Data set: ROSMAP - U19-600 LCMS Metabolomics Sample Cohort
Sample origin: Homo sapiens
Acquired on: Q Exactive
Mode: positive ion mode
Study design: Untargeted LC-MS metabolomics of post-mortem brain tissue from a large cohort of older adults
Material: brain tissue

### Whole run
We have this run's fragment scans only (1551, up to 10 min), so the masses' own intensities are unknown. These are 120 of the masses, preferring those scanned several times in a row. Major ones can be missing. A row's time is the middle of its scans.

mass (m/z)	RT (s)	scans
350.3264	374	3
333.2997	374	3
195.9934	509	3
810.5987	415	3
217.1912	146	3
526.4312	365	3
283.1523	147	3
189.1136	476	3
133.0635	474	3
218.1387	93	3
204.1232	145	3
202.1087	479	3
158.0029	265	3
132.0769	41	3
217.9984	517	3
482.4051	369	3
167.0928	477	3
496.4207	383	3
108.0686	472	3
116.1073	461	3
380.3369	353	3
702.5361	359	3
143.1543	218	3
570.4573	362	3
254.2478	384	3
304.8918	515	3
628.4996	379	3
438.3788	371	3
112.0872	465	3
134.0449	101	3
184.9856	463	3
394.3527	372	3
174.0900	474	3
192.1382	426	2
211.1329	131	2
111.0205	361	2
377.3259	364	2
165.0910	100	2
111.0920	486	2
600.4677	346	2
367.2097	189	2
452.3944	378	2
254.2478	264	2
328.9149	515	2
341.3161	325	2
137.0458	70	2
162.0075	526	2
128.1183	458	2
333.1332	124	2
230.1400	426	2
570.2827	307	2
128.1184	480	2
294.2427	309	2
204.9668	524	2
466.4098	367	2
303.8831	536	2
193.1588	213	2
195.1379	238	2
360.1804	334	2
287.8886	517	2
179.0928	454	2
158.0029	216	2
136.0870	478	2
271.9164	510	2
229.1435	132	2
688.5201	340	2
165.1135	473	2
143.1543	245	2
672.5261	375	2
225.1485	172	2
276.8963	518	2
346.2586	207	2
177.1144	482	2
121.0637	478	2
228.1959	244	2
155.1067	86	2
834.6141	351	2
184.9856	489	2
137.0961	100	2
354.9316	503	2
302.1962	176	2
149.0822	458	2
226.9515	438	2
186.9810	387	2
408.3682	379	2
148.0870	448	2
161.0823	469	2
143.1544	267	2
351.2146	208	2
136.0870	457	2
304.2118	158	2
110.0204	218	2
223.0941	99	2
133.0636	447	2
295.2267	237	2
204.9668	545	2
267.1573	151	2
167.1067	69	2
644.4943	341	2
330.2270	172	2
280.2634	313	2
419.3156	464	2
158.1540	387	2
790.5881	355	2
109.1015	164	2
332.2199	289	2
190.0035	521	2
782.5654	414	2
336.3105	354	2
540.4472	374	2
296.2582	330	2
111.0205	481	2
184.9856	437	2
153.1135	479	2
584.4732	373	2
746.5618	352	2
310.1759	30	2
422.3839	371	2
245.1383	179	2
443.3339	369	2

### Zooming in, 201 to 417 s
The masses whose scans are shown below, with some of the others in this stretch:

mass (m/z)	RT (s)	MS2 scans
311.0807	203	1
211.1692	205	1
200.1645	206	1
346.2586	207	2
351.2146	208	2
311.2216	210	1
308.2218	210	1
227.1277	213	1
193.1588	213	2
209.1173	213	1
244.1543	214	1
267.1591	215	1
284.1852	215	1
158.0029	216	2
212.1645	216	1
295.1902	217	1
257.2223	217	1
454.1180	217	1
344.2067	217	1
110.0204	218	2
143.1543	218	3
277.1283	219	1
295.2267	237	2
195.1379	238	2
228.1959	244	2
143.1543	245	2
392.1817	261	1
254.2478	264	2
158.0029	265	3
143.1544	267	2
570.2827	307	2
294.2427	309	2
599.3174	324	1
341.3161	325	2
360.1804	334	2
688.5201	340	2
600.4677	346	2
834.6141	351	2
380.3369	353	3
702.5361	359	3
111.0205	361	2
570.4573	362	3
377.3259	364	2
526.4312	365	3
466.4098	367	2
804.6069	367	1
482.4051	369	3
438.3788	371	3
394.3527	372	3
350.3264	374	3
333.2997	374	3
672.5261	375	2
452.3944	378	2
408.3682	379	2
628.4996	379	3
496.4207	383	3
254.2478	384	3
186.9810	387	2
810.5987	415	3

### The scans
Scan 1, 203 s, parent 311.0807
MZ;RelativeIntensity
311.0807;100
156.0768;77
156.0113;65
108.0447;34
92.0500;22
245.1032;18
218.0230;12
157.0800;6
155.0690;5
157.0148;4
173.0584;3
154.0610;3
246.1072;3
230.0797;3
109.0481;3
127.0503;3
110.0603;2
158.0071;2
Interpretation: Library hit: Sulfadimethoxine; C12H14N4O4S; [M+H]+; COc1cc(NS(=O)(=O)c2ccc(N)cc2)nc(OC)n1. Could also be Sulfadoxine (COc1ncnc(NS(=O)(=O)c2ccc(N)cc2)c1OC). Compound class: Benzenoids > Benzene and substituted derivatives.

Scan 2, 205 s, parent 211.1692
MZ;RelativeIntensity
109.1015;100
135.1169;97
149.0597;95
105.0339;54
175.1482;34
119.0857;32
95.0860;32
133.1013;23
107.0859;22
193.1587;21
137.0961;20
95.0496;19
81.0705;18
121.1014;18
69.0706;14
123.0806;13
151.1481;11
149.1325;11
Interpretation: Ion C13H23O2+, likely [M+H]+ of C13H22O2; structure open.

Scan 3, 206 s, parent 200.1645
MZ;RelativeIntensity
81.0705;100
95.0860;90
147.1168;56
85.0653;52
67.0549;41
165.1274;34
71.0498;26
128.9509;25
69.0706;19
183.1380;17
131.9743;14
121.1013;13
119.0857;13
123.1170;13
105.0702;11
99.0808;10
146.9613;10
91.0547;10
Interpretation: Ion formula C11H22NO2+; adduct and structure open.

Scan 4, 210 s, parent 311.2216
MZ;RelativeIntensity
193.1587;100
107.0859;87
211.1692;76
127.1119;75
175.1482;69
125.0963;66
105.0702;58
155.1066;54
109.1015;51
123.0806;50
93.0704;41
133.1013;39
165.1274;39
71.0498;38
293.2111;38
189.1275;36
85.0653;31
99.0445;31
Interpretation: Ion formula C18H31O4+; adduct and structure open.

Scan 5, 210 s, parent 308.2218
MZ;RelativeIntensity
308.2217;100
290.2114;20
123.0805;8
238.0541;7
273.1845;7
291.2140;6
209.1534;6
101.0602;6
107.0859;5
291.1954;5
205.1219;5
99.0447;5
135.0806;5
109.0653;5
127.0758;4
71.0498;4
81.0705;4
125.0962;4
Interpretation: Ion formula C18H30NO3+; adduct and structure open.

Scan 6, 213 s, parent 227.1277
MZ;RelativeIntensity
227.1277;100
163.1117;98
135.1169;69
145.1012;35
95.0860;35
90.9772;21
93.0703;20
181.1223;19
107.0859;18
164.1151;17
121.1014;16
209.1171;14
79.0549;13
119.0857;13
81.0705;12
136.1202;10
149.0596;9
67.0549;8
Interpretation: Ion formula C12H19O4+; adduct and structure open.

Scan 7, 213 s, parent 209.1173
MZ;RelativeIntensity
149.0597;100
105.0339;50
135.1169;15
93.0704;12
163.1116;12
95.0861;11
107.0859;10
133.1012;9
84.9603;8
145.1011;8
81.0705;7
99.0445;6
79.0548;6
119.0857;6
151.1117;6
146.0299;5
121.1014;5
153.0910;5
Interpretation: Ion formula C12H17O3+; adduct and structure open.

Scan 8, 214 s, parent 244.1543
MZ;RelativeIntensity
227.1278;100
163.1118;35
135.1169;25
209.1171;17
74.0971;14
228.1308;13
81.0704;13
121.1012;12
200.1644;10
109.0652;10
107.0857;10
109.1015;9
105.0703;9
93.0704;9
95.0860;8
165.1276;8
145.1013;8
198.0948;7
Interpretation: Ion formula C12H22NO4+; adduct and structure open.

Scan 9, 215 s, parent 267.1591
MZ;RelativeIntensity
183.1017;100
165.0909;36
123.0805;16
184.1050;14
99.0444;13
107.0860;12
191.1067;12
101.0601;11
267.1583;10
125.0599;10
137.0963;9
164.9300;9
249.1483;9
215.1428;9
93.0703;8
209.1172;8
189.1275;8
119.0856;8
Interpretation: Ion formula C15H23O4+; adduct and structure open.

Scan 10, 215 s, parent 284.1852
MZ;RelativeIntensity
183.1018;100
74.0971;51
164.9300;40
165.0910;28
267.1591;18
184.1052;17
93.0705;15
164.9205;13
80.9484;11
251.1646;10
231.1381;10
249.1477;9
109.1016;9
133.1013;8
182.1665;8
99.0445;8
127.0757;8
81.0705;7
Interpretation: Ion formula C15H26NO4+; adduct and structure open.

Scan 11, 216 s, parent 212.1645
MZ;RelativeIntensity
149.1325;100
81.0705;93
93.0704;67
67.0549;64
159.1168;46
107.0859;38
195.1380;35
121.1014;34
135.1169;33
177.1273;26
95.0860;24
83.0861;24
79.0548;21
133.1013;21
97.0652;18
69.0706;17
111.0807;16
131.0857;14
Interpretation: Ion formula C12H22NO2+; adduct and structure open.

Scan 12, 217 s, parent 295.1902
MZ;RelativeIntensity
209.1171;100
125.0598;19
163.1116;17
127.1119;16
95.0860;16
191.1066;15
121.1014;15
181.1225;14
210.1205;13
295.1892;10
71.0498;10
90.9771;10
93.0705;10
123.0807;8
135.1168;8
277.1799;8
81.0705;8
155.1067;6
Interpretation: Ion C17H27O4+, likely [M+H]+ of C17H26O4; structure open.

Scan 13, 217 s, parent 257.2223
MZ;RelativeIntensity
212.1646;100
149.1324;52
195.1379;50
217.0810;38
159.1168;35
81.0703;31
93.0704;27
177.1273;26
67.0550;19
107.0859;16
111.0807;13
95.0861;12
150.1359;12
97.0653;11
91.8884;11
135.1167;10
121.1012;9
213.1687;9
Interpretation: Ion formula C14H29N2O2+; adduct and structure open. Another ion of the same compound would help confirm this.

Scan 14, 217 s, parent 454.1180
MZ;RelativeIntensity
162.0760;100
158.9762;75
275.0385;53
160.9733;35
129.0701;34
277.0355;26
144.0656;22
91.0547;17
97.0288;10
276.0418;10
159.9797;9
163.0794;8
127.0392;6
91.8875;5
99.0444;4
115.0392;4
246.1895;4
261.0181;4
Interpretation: Ion C22H26Cl2NO5+, likely [M+H]+ of C22H25Cl2NO5; structure open.
Possible structures for C22H25Cl2NO5 [M+H]+ (probability): OCC1OC(NC2CCC(c3ccc(Cl)c(Cl)c3)c3ccccc32)C(O)C(O)C1O (11%); O=C(CNC1CCC(c2ccc(Cl)c(Cl)c2)c2ccccc21)C(O)C(O)C(O)CO (in silico) (4%); not listed (85%)

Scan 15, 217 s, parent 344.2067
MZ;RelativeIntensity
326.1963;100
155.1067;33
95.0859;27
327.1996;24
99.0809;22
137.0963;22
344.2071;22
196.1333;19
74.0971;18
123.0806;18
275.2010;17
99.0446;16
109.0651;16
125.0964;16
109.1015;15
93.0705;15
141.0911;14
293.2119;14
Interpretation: Ion formula probably C17H30NO6+.

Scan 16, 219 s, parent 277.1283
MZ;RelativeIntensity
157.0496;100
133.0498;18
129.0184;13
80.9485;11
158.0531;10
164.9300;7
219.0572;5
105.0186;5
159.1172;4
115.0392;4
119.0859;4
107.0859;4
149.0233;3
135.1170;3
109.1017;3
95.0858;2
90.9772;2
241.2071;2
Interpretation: Triethyl citrate, CCOC(=O)CC(O)(CC(=O)OCC)C(=O)OCC; C12H20O7, [M+H]+. No standard was run. Likely class: Carboxylic acids and derivatives.
Possible structures for C12H20O7 [M+H]+ (probability): Triethyl citrate, CCOC(=O)CC(O)(CC(=O)OCC)C(=O)OCC (90%); not listed (10%)

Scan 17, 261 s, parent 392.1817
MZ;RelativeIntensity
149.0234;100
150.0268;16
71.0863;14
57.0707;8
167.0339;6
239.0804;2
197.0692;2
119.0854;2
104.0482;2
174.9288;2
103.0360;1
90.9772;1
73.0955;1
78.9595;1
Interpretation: Ion formula probably C19H26N3O6+. The call may need more than this one scan.
Possible structures for C19H25N3O6 [M+H]+ (probability): Phe-Glu-Pro, NC(Cc1ccccc1)C(=O)NC(CCC(=O)O)C(=O)N1CCCC1C(=O)O (15%); not listed (85%)

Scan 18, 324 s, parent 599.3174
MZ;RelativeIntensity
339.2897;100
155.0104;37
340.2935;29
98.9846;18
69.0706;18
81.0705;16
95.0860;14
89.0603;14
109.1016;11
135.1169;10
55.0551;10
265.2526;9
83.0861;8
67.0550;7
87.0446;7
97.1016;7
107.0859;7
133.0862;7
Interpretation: Lipid LPI 18:1 (C27H51O12P, [M+H]+); chains and positions are not fixed.

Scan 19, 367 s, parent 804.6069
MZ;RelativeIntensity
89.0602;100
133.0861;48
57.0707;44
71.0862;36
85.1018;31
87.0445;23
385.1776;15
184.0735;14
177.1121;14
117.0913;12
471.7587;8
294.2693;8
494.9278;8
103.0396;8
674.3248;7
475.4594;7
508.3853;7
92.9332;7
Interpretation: Ion C40H86NO14+, likely [M+NH4]+ of C40H82O14; structure open. Likely class: Organooxygen compounds.
Possible structures for C40H82O14 [M+NH4]+ (probability): CCCCCCCCCCCCCCOCCOCCOCCOCCOCCOCCOCCOCCOCCOCCOCCOCCOCCO (51%); not listed (49%)

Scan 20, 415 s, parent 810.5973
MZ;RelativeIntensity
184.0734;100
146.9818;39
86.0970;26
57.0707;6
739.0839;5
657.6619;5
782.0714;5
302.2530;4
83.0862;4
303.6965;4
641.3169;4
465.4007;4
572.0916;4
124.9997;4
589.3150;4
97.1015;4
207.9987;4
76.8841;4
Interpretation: Ion formula C44H86NNaO8P+; adduct and structure open. Likely class: Glycerophospholipids. Another ion of the same compound would help confirm this.

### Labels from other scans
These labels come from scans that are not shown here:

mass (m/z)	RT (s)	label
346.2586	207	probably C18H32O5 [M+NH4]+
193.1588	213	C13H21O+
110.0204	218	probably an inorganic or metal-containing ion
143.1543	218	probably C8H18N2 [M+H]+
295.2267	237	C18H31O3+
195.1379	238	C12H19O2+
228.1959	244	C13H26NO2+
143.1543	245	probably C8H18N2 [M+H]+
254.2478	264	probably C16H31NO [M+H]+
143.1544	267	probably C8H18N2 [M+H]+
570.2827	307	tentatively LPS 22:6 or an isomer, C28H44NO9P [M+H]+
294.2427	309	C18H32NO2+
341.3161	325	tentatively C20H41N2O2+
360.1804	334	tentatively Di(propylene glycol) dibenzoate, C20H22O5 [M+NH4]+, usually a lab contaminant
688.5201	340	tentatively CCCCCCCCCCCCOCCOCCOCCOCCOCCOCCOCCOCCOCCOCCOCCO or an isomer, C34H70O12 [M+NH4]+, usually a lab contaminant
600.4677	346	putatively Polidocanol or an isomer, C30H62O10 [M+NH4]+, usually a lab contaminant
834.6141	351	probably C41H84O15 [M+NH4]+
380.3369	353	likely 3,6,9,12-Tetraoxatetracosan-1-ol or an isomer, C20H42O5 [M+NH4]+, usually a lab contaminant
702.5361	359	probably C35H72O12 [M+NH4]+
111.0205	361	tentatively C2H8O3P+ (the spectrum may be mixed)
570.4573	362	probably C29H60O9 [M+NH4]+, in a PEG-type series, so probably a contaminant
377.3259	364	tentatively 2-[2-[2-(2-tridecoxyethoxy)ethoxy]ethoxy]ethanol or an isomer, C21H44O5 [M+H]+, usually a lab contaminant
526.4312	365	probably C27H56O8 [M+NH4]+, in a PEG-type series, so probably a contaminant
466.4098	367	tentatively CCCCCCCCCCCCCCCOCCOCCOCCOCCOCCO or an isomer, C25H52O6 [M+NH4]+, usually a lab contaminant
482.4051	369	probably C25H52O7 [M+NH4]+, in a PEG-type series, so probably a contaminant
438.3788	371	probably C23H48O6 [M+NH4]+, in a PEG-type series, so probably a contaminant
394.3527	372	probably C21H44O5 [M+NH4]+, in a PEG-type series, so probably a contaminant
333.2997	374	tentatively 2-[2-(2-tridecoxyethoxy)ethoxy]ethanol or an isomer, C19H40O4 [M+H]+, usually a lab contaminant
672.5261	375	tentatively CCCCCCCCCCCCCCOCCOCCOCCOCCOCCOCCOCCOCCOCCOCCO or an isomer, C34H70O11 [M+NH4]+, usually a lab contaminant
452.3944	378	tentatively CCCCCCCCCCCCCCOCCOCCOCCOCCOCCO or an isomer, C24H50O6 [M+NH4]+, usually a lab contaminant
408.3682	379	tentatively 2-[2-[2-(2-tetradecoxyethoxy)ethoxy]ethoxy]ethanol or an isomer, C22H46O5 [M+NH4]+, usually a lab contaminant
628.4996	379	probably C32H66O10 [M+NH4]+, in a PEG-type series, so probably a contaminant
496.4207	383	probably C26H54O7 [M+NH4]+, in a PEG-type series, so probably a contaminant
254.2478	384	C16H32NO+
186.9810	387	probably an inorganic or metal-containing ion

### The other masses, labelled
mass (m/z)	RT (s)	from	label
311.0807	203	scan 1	putatively Sulfadimethoxine or an isomer, C12H14N4O4S [M+H]+, often an added standard
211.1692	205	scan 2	probably C13H22O2 [M+H]+
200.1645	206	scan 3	C11H22NO2+
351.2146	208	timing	probably [M+Na]+ of the molecule that gives 346.2586 (C18H32O5)
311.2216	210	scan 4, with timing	probably [M+H-H2O]+ of the molecule that gives 346.2586 (C18H32O5)
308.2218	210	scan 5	C18H30NO3+
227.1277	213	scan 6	C12H19O4+
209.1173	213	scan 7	C12H17O3+
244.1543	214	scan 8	C12H22NO4+
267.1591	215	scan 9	C15H23O4+
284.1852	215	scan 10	C15H26NO4+
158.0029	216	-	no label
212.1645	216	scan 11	C12H22NO2+
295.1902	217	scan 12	probably C17H26O4 [M+H]+
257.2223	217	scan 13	probably C14H29N2O2+
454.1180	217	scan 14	probably C22H25Cl2NO5 [M+H]+
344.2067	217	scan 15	tentatively C17H30NO6+
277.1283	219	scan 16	Triethyl citrate, C12H20O7 [M+H]+, usually a lab contaminant
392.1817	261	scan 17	tentatively C19H26N3O6+
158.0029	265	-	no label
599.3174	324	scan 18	LPI 18:1, C27H51O12P [M+H]+
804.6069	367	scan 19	probably C40H82O14 [M+NH4]+
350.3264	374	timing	probably [M+NH4]+ of the molecule that gives 333.2997 (tentatively 2-[2-(2-tridecoxyethoxy)ethoxy]ethanol or an isomer), usually a lab contaminant
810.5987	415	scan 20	probably C44H86NNaO8P+

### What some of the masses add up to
- At 207 s, 3 masses probably come from one molecule, C18H32O5: 346.2586 [M+NH4]+, 351.2146 [M+Na]+ and 311.2216 [M+H-H2O]+.
- At 374 s, 2 masses probably come from one molecule, tentatively 2-[2-(2-tridecoxyethoxy)ethoxy]ethanol or an isomer (C19H40O4), usually a lab contaminant: 333.2997 [M+H]+ and 350.3264 [M+NH4]+.